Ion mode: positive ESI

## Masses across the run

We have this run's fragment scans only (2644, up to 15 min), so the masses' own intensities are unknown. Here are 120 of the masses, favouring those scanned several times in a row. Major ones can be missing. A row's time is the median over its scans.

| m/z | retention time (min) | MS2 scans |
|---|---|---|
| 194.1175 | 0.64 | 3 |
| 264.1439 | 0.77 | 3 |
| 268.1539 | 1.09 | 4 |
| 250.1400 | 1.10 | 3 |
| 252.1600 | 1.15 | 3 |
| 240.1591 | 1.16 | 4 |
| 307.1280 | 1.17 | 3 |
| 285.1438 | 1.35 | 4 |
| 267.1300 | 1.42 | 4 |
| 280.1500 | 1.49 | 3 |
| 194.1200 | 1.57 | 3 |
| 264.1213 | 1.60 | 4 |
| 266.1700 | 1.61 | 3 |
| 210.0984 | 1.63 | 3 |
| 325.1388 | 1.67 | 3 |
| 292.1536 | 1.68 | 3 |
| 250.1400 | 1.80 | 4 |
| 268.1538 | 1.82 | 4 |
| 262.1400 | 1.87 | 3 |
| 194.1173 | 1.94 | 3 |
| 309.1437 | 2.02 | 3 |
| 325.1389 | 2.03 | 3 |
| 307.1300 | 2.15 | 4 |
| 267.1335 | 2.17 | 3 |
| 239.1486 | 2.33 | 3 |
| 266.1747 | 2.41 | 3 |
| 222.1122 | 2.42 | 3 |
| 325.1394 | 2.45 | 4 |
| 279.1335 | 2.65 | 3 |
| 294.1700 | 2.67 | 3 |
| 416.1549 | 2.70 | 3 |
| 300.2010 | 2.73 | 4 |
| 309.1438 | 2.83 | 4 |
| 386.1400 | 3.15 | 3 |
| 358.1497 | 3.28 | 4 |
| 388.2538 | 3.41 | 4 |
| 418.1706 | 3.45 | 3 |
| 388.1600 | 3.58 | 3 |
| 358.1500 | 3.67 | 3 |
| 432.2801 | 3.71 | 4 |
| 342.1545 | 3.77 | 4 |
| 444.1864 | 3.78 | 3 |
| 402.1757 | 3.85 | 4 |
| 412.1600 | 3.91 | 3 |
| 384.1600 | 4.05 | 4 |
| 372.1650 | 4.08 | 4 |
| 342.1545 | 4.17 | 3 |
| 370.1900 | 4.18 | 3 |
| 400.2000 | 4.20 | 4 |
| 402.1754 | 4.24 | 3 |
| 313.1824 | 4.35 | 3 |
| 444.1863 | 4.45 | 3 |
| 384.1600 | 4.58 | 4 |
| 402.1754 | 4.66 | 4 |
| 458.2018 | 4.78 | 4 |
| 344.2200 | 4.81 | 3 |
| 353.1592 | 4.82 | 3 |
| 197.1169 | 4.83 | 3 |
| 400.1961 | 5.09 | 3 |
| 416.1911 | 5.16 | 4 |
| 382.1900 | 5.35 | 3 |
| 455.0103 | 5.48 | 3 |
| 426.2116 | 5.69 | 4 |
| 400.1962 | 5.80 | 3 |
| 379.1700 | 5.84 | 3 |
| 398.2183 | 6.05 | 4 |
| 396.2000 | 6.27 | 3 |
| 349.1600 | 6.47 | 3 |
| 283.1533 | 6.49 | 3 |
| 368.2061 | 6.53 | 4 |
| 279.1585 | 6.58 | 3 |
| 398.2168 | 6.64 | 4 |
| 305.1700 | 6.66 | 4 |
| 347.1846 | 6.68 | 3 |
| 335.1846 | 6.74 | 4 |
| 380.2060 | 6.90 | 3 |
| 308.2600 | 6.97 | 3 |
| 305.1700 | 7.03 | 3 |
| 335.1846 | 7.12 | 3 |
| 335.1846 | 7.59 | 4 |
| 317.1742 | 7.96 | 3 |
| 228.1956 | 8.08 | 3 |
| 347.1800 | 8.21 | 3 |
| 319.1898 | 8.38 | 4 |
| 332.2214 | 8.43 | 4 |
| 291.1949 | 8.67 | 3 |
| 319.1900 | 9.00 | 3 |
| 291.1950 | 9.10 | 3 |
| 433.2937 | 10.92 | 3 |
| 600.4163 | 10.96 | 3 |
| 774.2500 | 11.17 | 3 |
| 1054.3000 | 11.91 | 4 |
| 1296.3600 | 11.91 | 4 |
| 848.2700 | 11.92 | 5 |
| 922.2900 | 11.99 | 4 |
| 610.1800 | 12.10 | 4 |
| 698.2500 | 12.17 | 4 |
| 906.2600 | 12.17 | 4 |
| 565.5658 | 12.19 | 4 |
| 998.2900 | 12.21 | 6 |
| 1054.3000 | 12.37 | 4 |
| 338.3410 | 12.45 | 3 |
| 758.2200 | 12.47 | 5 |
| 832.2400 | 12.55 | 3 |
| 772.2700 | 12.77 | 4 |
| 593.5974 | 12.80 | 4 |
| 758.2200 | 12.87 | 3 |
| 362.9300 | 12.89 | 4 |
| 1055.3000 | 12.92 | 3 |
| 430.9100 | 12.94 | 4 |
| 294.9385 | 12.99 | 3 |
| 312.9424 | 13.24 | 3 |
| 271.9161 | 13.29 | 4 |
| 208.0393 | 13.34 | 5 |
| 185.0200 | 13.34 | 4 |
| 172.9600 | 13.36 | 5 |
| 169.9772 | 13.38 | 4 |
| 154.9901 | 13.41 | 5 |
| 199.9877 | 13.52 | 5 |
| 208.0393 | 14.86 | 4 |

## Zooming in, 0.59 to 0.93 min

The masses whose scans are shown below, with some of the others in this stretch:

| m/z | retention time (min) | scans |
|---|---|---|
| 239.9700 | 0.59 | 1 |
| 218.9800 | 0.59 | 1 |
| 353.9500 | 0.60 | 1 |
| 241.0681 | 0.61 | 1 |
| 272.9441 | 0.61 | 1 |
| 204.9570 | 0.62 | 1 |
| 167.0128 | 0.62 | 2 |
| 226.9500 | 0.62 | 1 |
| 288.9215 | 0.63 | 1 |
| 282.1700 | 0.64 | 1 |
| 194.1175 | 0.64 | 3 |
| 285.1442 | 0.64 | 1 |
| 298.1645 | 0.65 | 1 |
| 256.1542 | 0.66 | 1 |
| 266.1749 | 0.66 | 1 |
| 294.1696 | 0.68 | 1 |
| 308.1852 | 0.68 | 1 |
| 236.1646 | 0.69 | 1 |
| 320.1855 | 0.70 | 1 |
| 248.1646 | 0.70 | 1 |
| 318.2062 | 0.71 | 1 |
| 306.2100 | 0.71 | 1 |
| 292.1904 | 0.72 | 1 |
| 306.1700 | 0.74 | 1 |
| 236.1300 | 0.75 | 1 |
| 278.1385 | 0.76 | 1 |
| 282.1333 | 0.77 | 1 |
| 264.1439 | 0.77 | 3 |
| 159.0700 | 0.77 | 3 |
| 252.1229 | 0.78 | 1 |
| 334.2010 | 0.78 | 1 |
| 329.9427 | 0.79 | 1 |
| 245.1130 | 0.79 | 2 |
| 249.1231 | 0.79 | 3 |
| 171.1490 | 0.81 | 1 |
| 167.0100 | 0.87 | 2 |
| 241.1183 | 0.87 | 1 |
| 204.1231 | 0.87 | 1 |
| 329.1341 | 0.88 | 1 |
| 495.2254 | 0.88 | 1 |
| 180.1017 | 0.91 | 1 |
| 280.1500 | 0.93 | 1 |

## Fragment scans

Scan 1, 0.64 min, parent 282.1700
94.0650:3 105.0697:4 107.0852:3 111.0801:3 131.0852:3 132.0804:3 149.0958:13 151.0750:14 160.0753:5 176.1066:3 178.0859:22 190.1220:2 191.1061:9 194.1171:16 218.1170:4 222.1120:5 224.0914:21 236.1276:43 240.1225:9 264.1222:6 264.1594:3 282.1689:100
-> Composition C15H24NO4+; not identified further. Estimated probability 1.00.
Peak assignments:
- 94.0650 = C6H8N+ loss of C9H16O4
- 105.0697 = C8H9+ loss of C7H15NO4
- 107.0852 = C8H11+ loss of C7H13NO4
- 111.0801 = C7H11O+ loss of C8H13NO3
- 131.0852 = C10H11+ loss of C5H13NO4
- 132.0804 = C9H10N+ loss of C6H14O4
- 149.0958 = C10H13O+ loss of C5H11NO3
- 151.0750 = C9H11O2+ loss of C6H13NO2
- 176.1066 = C11H14NO+ loss of C4H10O3
- 178.0859 = C10H12NO2+ loss of C5H12O2
- 190.1220 = C12H16NO+ loss of C3H8O3
- 191.1061 = C12H15O2+ loss of C3H9NO2
- 194.1171 = C11H16NO2+ loss of C4H8O2
- 218.1170 = C13H16NO2+
- 222.1120 = C12H16NO3+ loss of C3H8O
- 224.0914 = C11H14NO4+ loss of C4H10
- 236.1276 = C13H18NO3+ loss of C2H6O
- 240.1225 = C12H18NO4+ loss of C3H6
- 264.1594 = C15H22NO3+ loss of H2O
- 282.1689 = C15H24NO4+ (precursor)

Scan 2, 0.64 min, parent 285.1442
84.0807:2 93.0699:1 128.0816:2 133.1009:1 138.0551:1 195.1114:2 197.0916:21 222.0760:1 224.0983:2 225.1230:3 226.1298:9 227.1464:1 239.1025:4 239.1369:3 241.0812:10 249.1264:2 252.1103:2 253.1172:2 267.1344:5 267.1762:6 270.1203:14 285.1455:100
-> C13H20N2O5, seen as [M+H]+; assigned to Palythene, CC=CNC1=C(OC)C(=NCC(=O)O)CC(O)(CO)C1. Estimated probability 0.93. Class: Carboxylic acids and derivatives.
Peak assignments:
- 84.0807 = C5H10N+
- 93.0699 = C7H9+ loss of C6H12N2O5
- 138.0551 = C7H8NO2+ loss of C6H13NO3
- 195.1114 = C10H15N2O2+ loss of C3H6O3
- 197.0916 = C9H13N2O3+ loss of C4H8O2
- 222.0760 = C11H12NO4+
- 225.1230 = C11H17N2O3+ (piece *N=C1CC(O)(CO)CC(NC=CC)=C1OC)
- 226.1298 = C11H18N2O3+•
- 239.1025 = C11H15N2O4+ loss of C2H6O
- 241.0812 = C10H13N2O5+ loss of C3H8
- 253.1172 = C12H17N2O4+ loss of CH4O
- 267.1344 = C13H19N2O4+ loss of H2O
- 270.1203 = C12H18N2O5+•
- 285.1455 = C13H21N2O5+ (precursor)
Possible structures for C13H20N2O5 [M+H]+ (probability):
- Palythene, CC=CNC1=C(OC)C(=NCC(=O)O)CC(O)(CO)C1, p=93%
- other, p=7%

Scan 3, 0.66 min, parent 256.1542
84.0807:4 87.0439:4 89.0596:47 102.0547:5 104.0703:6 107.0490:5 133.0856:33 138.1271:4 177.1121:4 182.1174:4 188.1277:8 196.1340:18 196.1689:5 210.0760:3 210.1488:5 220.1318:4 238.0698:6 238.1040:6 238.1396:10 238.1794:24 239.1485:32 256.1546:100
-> Composition C13H22NO4+; not identified further. This ion alone may not settle the call. Estimated probability 0.92.
Peak assignments:
- 84.0807 = C5H10N+ loss of C8H12O4
- 87.0439 = C4H7O2+ loss of C9H15NO2
- 89.0596 = C4H9O2+ loss of C9H13NO2
- 102.0547 = C4H8NO2+ loss of C9H14O2
- 104.0703 = C4H10NO2+ loss of C9H12O2
- 107.0490 = C7H7O+ loss of C6H15NO3
- 138.1271 = C9H16N+ loss of C4H6O4
- 177.1121 = C8H17O4+ loss of C5H5N
- 182.1174 = C10H16NO2+ loss of C3H6O2
- 188.1277 = C9H18NO3+ loss of C4H4O
- 210.1488 = C12H20NO2+ loss of CH2O2
- 220.1318 = C13H18NO2+ loss of 2 H2O
- 256.1546 = C13H22NO4+ (precursor)

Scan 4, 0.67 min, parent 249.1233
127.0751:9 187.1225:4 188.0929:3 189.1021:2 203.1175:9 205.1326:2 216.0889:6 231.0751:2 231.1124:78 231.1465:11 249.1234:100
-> Likely formula C13H16N2O3 ([M+H]+, ion C13H17N2O3+). Estimated probability 0.92.
Peak assignments:
- 127.0751 = C7H11O2+ loss of C6H6N2O
- 187.1225 = C12H15N2+ loss of CH2O3
- 203.1175 = C12H15N2O+ loss of CH2O2
- 231.1124 = C13H15N2O2+ loss of H2O
- 249.1234 = C13H17N2O3+ (precursor)
Possible structures for C13H16N2O3 [M+H]+ (probability):
- Cc1c(N)c(O)c2c(C)c3n(c2c1O)CCC3O, p=5%
- Cc1c(CO)c2c(n1C)C(=O)C=C(N(C)C)C2=O, p=5%
- CC1=C(N2CC2)C(=O)C(CCO)=C(N2CC2)C1=O, p=3%
- other, p=87%

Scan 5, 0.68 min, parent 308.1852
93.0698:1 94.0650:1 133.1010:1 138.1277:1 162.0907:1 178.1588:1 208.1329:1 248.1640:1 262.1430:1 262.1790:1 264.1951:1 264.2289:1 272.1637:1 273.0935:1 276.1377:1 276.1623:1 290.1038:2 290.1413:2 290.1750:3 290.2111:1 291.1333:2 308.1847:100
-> Likely formula C17H25NO4 ([M+H]+, ion C17H26NO4+). Estimated probability 0.72.
Peak assignments:
- 93.0698 = C7H9+
- 94.0650 = C6H8N+
- 138.1277 = C9H16N+ loss of C8H10O4
- 162.0907 = C10H12NO+ loss of C7H14O3
- 178.1588 = C12H20N+ loss of C5H6O4
- 208.1329 = C12H18NO2+ loss of C5H8O2
- 248.1640 = C15H22NO2+ loss of C2H4O2
- 262.1430 = C15H20NO3+ loss of C2H6O
- 262.1790 = C16H24NO2+ loss of CH2O2
- 264.1951 = C16H26NO2+ loss of CO2
- 272.1637 = C17H22NO2+ loss of 2 H2O
- 290.1750 = C17H24NO3+ loss of H2O
- 308.1847 = C17H26NO4+ (precursor)

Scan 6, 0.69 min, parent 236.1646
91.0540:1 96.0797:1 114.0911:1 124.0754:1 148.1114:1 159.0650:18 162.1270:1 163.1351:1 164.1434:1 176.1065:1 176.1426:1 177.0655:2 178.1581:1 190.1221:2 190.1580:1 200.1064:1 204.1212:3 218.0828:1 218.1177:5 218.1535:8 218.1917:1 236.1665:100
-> Precursor loses H2O to 218.1535. By mass alone: 124.0754 C7H10NO+, 114.0911 C6H12NO+, 91.0540 C7H7+. Formula: undetermined. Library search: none.

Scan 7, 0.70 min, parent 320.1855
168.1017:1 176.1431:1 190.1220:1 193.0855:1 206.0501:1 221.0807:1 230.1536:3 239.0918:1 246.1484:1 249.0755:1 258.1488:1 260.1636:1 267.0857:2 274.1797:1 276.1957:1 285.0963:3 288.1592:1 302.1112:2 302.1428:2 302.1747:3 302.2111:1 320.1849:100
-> Best ion formula, uncertain: C18H26NO4+. A better scan would help confirm this. Estimated probability 0.83.
Peak assignments:
- 168.1017 = C9H14NO2+ loss of C9H12O2
- 176.1431 = C12H18N+ loss of C6H8O4
- 190.1220 = C12H16NO+ loss of C6H10O3
- 193.0855 = C11H13O3+ loss of C7H13NO
- 221.0807 = C12H13O4+ loss of C6H13N
- 230.1536 = C15H20NO+ loss of C3H6O3
- 246.1484 = C15H20NO2+ loss of C3H6O2
- 258.1488 = C16H20NO2+ loss of C2H6O2
- 260.1636 = C16H22NO2+ loss of C2H4O2
- 274.1797 = C17H24NO2+ loss of CH2O2
- 276.1957 = C17H26NO2+ loss of CO2
- 288.1592 = C17H22NO3+ loss of CH4O
- 302.1747 = C18H24NO3+ loss of H2O
- 320.1849 = C18H26NO4+ (precursor)

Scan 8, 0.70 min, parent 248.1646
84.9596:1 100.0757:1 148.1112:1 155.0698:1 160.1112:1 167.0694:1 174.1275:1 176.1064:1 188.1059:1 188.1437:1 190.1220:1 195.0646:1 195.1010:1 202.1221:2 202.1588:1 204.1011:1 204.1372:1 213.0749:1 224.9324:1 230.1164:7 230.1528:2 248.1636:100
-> Composition C15H22NO2+; not identified further.

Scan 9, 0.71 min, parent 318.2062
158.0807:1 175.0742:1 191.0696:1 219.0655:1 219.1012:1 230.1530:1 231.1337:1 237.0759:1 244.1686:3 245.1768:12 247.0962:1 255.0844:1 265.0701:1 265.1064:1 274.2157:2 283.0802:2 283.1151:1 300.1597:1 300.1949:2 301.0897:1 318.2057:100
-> Composition C19H28NO3+; not identified further. Estimated probability 0.99.
Peak assignments:
- 158.0807 = C7H12NO3+ loss of C12H16
- 175.0742 = C11H11O2+ loss of C8H17NO
- 191.0696 = C11H11O3+ loss of C8H17N
- 219.1012 = C13H15O3+ loss of C6H13N
- 230.1530 = C15H20NO+ loss of C4H8O2
- 244.1686 = C16H22NO+ loss of C3H6O2
- 245.1768 = C16H23NO+•
- 274.2157 = C18H28NO+ loss of CO2
- 300.1949 = C19H26NO2+ loss of H2O
- 318.2057 = C19H28NO3+ (precursor)

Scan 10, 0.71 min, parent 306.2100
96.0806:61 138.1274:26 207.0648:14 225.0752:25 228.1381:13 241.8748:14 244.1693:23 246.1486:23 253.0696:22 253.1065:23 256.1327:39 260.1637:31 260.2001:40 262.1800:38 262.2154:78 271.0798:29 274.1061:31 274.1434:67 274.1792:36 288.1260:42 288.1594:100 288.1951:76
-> By mass alone: 96.0806 C6H10N+. Formula: undetermined. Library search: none.

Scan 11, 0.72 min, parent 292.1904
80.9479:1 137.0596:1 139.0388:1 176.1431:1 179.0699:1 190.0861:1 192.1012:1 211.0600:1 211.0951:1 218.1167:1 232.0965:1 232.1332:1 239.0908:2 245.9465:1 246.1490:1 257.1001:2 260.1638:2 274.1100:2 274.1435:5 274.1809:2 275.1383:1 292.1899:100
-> Best ion formula, uncertain: C17H26NO3+.

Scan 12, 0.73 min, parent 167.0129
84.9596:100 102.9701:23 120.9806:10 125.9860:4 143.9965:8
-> Reads as inorganic or metal-containing ion. Estimated probability 0.80.

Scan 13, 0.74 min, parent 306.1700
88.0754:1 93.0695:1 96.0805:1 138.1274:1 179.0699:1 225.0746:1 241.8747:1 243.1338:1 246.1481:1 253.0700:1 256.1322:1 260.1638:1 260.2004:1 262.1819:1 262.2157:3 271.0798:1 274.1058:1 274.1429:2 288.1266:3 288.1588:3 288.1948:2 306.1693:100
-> Likely formula C17H23NO4 ([M+H]+, ion C17H24NO4+).

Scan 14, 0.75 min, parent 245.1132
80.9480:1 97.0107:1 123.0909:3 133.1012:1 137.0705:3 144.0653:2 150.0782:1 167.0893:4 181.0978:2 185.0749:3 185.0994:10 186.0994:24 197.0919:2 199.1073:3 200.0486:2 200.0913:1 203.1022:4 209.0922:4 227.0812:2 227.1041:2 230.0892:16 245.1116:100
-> Tentatively palythine, COC1C(=N)CC(O)(CO)CC1=NCC(=O)O (C10H16N2O5, [M+H]+). Estimated probability 0.66. Class: Carboxylic acids and derivatives.
Peak assignments:
- 123.0909 = C7H11N2+ loss of C3H6O5
- 137.0705 = C7H9N2O+ loss of C3H8O4
- 144.0653 = C6H10NO3+ loss of C4H7NO2
- 181.0978 = C9H13N2O2+ loss of CH2O2 + H2O
- 197.0919 = C9H13N2O3+ loss of CH4O2
- 199.1073 = C9H15N2O3+ loss of CH2O2
- 203.1022 = C8H15N2O4+ loss of C2H2O
- 209.0922 = C10H13N2O3+ loss of 2 H2O
- 230.0892 = C9H14N2O5+•
- 245.1116 = C10H17N2O5+ (precursor)
Possible structures for C10H16N2O5 [M+H]+ (probability):
- palythine, COC1C(=N)CC(O)(CO)CC1=NCC(=O)O, p=66%
- other, p=34%

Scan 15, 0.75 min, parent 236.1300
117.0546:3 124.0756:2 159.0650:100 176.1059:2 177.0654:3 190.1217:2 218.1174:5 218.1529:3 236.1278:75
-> Best ion formula, uncertain: C13H18NO3+.

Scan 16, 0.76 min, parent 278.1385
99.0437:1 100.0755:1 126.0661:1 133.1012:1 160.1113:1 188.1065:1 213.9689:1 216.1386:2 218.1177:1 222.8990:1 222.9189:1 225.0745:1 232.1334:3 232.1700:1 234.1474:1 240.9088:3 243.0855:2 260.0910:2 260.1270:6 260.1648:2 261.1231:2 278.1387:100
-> Composition C15H20NO4+; not identified further. Estimated probability 0.98.
Peak assignments:
- 99.0437 = C5H7O2+ loss of C10H13NO2
- 100.0755 = C5H10NO+ loss of C10H10O3
- 160.1113 = C11H14N+ loss of C4H6O4
- 188.1065 = C12H14NO+ loss of C3H6O3
- 216.1386 = C14H18NO+ loss of CH2O3
- 218.1177 = C13H16NO2+ loss of C2H4O2
- 232.1334 = C14H18NO2+ loss of CH2O2
- 234.1474 = C14H20NO2+ loss of CO2
- 260.1270 = C15H18NO3+ loss of H2O
- 278.1387 = C15H20NO4+ (precursor)

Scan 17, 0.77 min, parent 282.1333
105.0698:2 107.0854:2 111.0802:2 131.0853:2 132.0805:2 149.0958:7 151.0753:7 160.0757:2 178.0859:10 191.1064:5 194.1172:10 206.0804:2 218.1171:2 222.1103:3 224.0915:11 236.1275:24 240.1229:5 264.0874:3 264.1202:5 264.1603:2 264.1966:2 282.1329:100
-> Likely formula C14H19NO5 ([M+H]+, ion C14H20NO5+). Estimated probability 0.95. Class: Carboxylic acids and derivatives.
Peak assignments:
- 105.0698 = C8H9+ loss of C6H11NO5
- 107.0854 = C8H11+ loss of C6H9NO5
- 111.0802 = C7H11O+ loss of C7H9NO4
- 131.0853 = C10H11+ loss of C4H9NO5
- 132.0805 = C9H10N+ loss of C5H10O5
- 149.0958 = C10H13O+ loss of C4H7NO4
- 151.0753 = C9H11O2+ loss of C5H9NO3
- 160.0757 = C10H10NO+ loss of C4H10O4
- 178.0859 = C10H12NO2+ loss of C4H8O3
- 191.1064 = C12H15O2+ loss of C2H5NO3
- 194.1172 = C11H16NO2+ loss of C3H4O3
- 206.0804 = C11H12NO3+ loss of C3H8O2
- 218.1171 = C13H16NO2+ loss of CH2O2 + H2O
- 224.0915 = C11H14NO4+ loss of C3H6O
- 236.1275 = C13H18NO3+ loss of CH2O2
- 240.1229 = C12H18NO4+ loss of C2H2O
- 282.1329 = C14H20NO5+ (precursor)
Possible structures for C14H19NO5 [M+H]+ (probability):
- CC(=O)C=CC=C(C)C1CNC(C(=O)O)C1CC(=O)O (in silico), p=22%
- other, p=78%

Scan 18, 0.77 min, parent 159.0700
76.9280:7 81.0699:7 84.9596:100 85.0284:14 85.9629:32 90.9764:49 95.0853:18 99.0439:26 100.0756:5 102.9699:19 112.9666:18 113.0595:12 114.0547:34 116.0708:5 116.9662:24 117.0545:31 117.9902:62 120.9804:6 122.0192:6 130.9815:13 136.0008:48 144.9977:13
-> By mass alone: 100.0756 C5H10NO+, 95.0853 C7H11+, 81.0699 C6H9+. Formula: undetermined. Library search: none.

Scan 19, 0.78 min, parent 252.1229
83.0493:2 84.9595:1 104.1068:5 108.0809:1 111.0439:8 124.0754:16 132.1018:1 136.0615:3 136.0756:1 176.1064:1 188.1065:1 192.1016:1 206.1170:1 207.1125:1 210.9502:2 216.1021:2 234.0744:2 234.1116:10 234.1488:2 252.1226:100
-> Composition C13H18NO4+; not identified further. Estimated probability 1.00.
Peak assignments:
- 83.0493 = C5H7O+ loss of C8H11NO3
- 104.1068 = C5H14NO+ loss of C8H4O3
- 111.0439 = C6H7O2+ loss of C7H11NO2
- 124.0754 = C7H10NO+ loss of C6H8O3
- 132.1018 = C6H14NO2+ loss of C7H4O2
- 188.1065 = C12H14NO+ loss of CH2O2 + H2O
- 192.1016 = C11H14NO2+ loss of C2H4O2
- 206.1170 = C12H16NO2+ loss of CH2O2
- 216.1021 = C13H14NO2+ loss of 2 H2O
- 234.1116 = C13H16NO3+ loss of H2O
- 252.1226 = C13H18NO4+ (precursor)

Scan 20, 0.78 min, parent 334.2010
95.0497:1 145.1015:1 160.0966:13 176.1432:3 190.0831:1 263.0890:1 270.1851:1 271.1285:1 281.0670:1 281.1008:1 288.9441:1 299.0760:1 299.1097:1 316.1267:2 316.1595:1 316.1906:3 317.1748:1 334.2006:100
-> Best ion formula, uncertain: C19H28NO4+. Estimated probability 0.85.
Peak assignments:
- 95.0497 = C6H7O+
- 160.0966 = C7H14NO3+ loss of C12H14O
- 176.1432 = C12H18N+ loss of C7H10O4
- 270.1851 = C18H24NO+ loss of CH2O2 + H2O
- 316.1906 = C19H26NO3+ loss of H2O
- 317.1748 = C19H25O4+ loss of NH3
- 334.2006 = C19H28NO4+ (precursor)

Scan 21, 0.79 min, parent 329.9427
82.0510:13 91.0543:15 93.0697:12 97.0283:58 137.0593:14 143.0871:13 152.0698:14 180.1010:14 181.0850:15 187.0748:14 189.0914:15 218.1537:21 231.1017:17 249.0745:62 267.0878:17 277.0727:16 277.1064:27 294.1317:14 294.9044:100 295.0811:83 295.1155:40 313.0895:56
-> Precursor loses H2O + NH3 to 294.9044. By mass alone: 97.0283 C5H5O2+, 93.0697 C7H9+, 91.0543 C7H7+. Formula: undetermined. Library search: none.

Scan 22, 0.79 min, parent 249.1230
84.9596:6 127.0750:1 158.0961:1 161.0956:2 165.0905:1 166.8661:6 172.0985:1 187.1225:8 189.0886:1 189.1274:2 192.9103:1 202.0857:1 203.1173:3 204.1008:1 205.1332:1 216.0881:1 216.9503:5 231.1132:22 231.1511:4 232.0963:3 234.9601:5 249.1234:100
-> Best ion formula, uncertain: C13H17N2O3+. Estimated probability 0.55.
Peak assignments:
- 127.0750 = C7H11O2+ loss of C6H6N2O
- 158.0961 = C11H12N+ loss of C2H5NO3
- 161.0956 = C11H13O+ loss of C2H4N2O2
- 187.1225 = C12H15N2+ loss of CH2O3
- 202.0857 = C12H12NO2+ loss of CH5NO
- 203.1173 = C12H15N2O+ loss of CH2O2
- 204.1008 = C12H14NO2+ loss of CH3NO
- 205.1332 = C12H17N2O+ loss of CO2
- 231.1132 = C13H15N2O2+ loss of H2O
- 232.0963 = C13H14NO3+ loss of NH3
- 249.1234 = C13H17N2O3+ (precursor)

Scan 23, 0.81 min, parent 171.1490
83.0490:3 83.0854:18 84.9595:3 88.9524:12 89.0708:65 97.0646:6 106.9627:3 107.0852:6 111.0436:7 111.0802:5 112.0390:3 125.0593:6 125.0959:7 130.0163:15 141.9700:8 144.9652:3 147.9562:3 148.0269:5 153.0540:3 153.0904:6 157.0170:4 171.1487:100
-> Likely formula C9H18N2O ([M+H]+, ion C9H19N2O+). Estimated probability 0.92.
Peak assignments:
- 83.0490 = C5H7O+ loss of C4H12N2
- 83.0854 = C6H11+ loss of C3H8N2O
- 89.0708 = C3H9N2O+ loss of C6H10
- 97.0646 = C6H9O+ loss of C3H10N2
- 107.0852 = C8H11+
- 111.0802 = C7H11O+ loss of C2H8N2
- 125.0959 = C8H13O+ loss of CH6N2
- 171.1487 = C9H19N2O+ (precursor)

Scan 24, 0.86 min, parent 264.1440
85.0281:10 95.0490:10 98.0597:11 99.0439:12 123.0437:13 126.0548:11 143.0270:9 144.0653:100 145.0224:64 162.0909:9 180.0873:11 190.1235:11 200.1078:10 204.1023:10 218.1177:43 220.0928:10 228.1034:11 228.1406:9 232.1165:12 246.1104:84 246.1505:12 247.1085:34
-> Reads as inorganic or metal-containing ion. A better scan would help confirm this. Estimated probability 0.78.

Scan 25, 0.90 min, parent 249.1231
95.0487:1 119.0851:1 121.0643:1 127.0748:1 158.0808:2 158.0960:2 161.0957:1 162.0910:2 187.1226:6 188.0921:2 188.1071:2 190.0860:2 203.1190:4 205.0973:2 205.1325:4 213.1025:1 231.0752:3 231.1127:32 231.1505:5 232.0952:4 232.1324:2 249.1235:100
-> Composition C13H17N2O3+; not identified further. Estimated probability 0.99.
Peak assignments:
- 158.0808 = C7H12NO3+ loss of C6H5N
- 158.0960 = C11H12N+ loss of C2H5NO3
- 162.0910 = C10H12NO+ loss of C3H5NO2
- 187.1226 = C12H15N2+ loss of CH2O3
- 188.1071 = C12H14NO+ loss of CH3NO2
- 190.0860 = C11H12NO2+ loss of C2H5NO
- 205.0973 = C11H13N2O2+ loss of C2H4O
- 205.1325 = C12H17N2O+ loss of CO2
- 213.1025 = C13H13N2O+ loss of 2 H2O
- 231.1127 = C13H15N2O2+ loss of H2O
- 232.0952 = C13H14NO3+ loss of NH3
- 249.1235 = C13H17N2O3+ (precursor)

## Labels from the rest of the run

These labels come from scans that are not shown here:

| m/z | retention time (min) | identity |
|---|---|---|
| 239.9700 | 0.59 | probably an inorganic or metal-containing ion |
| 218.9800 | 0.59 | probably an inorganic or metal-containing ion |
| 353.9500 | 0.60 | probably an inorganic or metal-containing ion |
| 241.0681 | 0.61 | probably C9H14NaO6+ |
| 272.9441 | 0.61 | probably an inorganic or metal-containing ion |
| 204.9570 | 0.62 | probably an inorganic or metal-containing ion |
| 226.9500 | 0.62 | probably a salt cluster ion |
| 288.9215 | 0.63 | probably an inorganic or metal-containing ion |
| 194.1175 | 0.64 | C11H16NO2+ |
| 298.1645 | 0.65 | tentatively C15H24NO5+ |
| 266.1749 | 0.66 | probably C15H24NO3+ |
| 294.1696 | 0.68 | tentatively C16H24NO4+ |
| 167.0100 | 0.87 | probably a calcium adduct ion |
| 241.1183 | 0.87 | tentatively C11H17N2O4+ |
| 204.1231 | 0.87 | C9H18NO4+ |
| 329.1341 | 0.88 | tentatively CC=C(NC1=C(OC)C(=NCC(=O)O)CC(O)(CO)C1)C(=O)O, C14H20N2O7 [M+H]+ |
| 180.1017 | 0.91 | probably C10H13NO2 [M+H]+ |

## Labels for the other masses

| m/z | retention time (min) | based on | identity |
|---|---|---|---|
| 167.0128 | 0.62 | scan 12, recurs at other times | probably an inorganic or metal-containing ion (perhaps background, or a peak's tail) |
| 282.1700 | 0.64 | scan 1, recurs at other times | C15H24NO4+ (perhaps background, or a peak's tail) |
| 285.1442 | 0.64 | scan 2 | Palythene, C13H20N2O5 [M+H]+ |
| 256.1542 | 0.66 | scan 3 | probably C13H22NO4+ |
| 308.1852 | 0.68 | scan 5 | probably C17H25NO4 [M+H]+ |
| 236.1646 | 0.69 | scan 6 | unknown |
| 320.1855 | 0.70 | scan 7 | tentatively C18H26NO4+ |
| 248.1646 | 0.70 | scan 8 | probably C15H22NO2+ |
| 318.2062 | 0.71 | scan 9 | C19H28NO3+ |
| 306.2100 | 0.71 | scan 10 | unknown |
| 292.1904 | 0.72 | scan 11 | tentatively C17H26NO3+ |
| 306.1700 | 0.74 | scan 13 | probably C17H23NO4 [M+H]+ |
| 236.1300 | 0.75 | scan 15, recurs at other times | tentatively C13H18NO3+ (perhaps background, or a peak's tail) |
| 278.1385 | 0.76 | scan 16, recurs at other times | C15H20NO4+ (perhaps background, or a peak's tail) |
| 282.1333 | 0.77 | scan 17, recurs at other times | probably C14H19NO5 [M+H]+ (perhaps background, or a peak's tail) |
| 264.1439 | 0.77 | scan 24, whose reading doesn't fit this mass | unknown |
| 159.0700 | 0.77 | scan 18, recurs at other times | unknown (perhaps background, or a peak's tail) |
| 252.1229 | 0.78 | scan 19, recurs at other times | C13H18NO4+ (perhaps background, or a peak's tail) |
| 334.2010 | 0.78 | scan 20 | tentatively C19H28NO4+ |
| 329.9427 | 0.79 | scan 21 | unknown |
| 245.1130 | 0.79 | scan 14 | tentatively palythine, C10H16N2O5 [M+H]+ |
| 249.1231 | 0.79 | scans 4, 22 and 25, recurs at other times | probably C13H16N2O3 [M+H]+ (perhaps background, or a peak's tail) |
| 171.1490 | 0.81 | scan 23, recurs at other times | probably C9H18N2O [M+H]+ (perhaps background, or a peak's tail) |
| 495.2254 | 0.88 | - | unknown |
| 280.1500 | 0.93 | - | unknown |